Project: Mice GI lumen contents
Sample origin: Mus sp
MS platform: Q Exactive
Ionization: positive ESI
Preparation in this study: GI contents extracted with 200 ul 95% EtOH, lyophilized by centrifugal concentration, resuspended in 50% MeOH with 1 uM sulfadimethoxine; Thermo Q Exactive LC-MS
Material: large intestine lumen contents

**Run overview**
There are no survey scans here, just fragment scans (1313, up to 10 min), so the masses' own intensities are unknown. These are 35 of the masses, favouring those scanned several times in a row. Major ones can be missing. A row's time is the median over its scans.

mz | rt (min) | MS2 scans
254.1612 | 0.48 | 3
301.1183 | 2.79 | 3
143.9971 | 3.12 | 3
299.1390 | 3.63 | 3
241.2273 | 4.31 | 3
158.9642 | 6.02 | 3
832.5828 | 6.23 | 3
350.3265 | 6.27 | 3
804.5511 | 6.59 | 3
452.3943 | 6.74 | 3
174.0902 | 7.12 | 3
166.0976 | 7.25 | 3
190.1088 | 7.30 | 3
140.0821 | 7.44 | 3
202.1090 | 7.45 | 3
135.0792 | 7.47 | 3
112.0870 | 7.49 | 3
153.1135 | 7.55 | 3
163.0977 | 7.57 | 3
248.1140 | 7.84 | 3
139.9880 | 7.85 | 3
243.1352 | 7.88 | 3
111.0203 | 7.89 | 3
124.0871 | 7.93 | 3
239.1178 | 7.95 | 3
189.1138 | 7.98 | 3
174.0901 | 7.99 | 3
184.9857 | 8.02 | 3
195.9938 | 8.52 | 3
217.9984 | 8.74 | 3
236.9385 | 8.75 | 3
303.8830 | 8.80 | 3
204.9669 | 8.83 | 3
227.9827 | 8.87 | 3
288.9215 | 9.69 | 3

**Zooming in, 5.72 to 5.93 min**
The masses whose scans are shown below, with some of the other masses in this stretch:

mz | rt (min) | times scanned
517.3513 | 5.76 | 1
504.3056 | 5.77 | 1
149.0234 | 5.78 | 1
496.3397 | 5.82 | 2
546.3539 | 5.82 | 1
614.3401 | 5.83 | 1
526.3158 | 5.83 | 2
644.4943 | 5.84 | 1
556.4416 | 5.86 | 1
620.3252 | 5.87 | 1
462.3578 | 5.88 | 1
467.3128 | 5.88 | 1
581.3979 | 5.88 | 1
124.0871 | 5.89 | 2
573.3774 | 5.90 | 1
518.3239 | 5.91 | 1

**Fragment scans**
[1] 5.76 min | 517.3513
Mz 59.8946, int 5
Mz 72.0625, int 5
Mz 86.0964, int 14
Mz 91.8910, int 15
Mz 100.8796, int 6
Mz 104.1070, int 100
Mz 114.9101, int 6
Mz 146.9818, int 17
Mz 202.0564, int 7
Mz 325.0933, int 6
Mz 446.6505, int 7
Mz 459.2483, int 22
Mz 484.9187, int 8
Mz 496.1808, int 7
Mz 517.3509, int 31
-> Fragments with one fitting formula: 104.1070 C5H14NO+, 86.0964 C5H12N+. Often a marker: 104.1070 (choline); isomers are possible. No formula scored well. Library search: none.

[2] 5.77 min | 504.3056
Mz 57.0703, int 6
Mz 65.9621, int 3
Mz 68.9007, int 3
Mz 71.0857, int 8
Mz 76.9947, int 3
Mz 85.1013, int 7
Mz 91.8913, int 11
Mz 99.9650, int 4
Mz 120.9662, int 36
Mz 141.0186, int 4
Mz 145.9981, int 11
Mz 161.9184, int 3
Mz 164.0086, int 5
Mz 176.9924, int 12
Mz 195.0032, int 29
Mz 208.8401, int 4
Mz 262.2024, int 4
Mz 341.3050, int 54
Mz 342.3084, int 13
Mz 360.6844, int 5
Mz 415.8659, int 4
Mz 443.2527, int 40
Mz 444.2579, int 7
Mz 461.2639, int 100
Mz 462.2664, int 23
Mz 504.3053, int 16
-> Level 3: C23H48NO7P | [M+Na]+ | LPE 18:0 or isomer. The spectrum gives chain length, not branching or attachment site.
Annotated peaks:
- 145.9981 C2H6NNaO3P+
- 164.0086 C2H8NNaO4P+
- 176.9924 C3H7NaO5P+
- 195.0032 C3H9NaO6P+
- 341.3050 C21H41O3+
- 443.2527 C21H41NaO6P+ (loss of C2H7NO)
- 461.2639 C21H43NaO7P+ (loss of C2H5N)
- 504.3053 C23H48NNaO7P+ (precursor)

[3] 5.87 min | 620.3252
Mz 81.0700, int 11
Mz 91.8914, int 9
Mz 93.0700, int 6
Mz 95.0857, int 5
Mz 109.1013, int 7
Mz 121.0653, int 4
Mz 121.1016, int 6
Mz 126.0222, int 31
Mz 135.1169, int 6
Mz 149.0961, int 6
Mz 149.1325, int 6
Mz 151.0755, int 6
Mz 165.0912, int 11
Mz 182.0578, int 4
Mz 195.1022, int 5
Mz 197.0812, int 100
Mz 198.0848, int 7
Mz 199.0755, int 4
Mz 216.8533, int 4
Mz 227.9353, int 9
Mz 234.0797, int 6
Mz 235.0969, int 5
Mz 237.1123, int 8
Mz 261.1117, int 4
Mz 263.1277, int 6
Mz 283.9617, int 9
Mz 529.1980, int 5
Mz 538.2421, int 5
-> Fragments with one fitting formula: 149.1325 C11H17+, 149.0961 C10H13O+, 135.1169 C10H15+, 121.1016 C9H13+, 109.1013 C8H13+, 95.0857 C7H11+, 93.0700 C7H9+, 81.0700 C6H9+. No formula scored well. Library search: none.

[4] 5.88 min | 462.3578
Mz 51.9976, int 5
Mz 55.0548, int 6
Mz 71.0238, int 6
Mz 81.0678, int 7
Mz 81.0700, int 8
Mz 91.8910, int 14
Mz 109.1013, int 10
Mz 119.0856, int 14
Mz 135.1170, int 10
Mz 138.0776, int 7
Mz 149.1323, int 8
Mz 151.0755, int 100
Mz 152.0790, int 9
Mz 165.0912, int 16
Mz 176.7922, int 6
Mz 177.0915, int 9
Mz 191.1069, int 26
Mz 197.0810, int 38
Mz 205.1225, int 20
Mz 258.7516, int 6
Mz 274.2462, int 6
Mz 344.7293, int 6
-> Ion formula probably C28H48NO4+. Confidence 0.82.
Annotated peaks:
- 55.0548 C4H7+
- 81.0700 C6H9+
- 109.1013 C8H13+
- 119.0856 C9H11+
- 135.1170 C10H15+
- 149.1323 C11H17+
- 151.0755 C9H11O2+
- 165.0912 C10H13O2+
- 177.0915 C11H13O2+
- 191.1069 C12H15O2+
- 197.0810 C10H13O4+
- 205.1225 C13H17O2+

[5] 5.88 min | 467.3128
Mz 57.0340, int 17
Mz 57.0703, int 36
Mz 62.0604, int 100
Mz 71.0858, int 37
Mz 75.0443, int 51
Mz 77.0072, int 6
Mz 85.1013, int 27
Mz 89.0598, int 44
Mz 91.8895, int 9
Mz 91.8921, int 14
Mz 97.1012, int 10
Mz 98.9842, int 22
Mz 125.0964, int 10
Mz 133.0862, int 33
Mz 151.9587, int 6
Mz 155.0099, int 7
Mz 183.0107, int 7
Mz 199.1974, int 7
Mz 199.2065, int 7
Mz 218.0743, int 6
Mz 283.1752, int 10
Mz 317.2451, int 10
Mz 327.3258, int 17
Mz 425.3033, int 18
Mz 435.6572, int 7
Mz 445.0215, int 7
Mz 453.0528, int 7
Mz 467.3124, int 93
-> Ion formula probably C28H44NaO4+. This ion alone may not settle the call. Confidence 0.80.
Annotated peaks:
- 57.0340 C3H5O+
- 57.0703 C4H9+
- 71.0858 C5H11+
- 75.0443 C3H7O2+
- 85.1013 C6H13+
- 97.1012 C7H13+
- 125.0964 C8H13O+
- 199.2065 C13H27O+
- 317.2451 C19H34NaO2+
- 425.3033 C26H42NaO3+ (loss of C2H2O)
- 467.3124 C28H44NaO4+ (precursor)

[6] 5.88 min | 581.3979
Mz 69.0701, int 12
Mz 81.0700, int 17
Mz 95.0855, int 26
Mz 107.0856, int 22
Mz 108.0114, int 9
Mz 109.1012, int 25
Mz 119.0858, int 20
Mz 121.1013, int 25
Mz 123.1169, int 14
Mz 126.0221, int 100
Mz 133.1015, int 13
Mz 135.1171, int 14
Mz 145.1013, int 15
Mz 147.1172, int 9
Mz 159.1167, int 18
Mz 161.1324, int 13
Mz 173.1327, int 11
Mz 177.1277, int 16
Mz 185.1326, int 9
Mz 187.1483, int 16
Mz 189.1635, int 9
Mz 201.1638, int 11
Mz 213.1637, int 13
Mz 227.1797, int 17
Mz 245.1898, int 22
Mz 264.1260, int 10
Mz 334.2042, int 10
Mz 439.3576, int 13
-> Ion formula probably C32H57N2O5S+. Confidence 0.56.
Annotated peaks:
- 69.0701 C5H9+
- 81.0700 C6H9+
- 95.0855 C7H11+
- 107.0856 C8H11+
- 108.0114 C2H6NO2S+
- 109.1012 C8H13+
- 119.0858 C9H11+
- 121.1013 C9H13+
- 123.1169 C9H15+
- 126.0221 C2H8NO3S+
- 133.1015 C10H13+
- 135.1171 C10H15+
- 145.1013 C11H13+
- 147.1172 C11H15+
- 159.1167 C12H15+
- 161.1324 C12H17+
- 173.1327 C13H17+
- 177.1277 C12H17O+
- 185.1326 C14H17+
- 187.1483 C14H19+
- 189.1635 C14H21+
- 201.1638 C15H21+
- 213.1637 C16H21+
- 227.1797 C17H23+
- 245.1898 C17H25O+
- 264.1260 C11H22NO4S+
- 334.2042 C16H32NO4S+
- 439.3576 C30H47O2+

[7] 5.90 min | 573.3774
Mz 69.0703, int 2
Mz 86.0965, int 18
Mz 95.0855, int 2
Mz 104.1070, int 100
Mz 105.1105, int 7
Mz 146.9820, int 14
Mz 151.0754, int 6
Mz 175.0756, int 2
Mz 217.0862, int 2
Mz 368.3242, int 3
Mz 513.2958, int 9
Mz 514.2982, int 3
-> Fragments with one fitting formula: 104.1070 C5H14NO+, 86.0965 C5H12N+. Often a marker: 104.1070 (choline), 86.0965 (leucine or isoleucine immonium); isomers are possible. No formula scored well. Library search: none.

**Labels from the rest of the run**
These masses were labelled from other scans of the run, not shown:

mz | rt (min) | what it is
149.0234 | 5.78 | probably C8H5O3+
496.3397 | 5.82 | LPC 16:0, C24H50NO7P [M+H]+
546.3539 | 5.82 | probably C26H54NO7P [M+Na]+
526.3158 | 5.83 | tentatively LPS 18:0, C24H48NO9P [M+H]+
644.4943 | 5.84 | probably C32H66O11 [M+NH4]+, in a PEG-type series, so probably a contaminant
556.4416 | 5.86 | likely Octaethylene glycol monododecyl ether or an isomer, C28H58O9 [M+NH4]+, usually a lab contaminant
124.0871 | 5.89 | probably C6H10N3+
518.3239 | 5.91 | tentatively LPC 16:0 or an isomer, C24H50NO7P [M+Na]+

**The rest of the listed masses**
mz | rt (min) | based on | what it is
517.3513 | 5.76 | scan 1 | unlabelled
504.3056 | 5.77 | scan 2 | tentatively LPE 18:0 or an isomer, C23H48NO7P [M+Na]+
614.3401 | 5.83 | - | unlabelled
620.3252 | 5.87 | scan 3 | unlabelled
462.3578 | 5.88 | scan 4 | tentatively C28H48NO4+
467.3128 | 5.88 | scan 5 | tentatively C28H44NaO4+
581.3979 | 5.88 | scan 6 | tentatively C32H57N2O5S+
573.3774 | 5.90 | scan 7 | unlabelled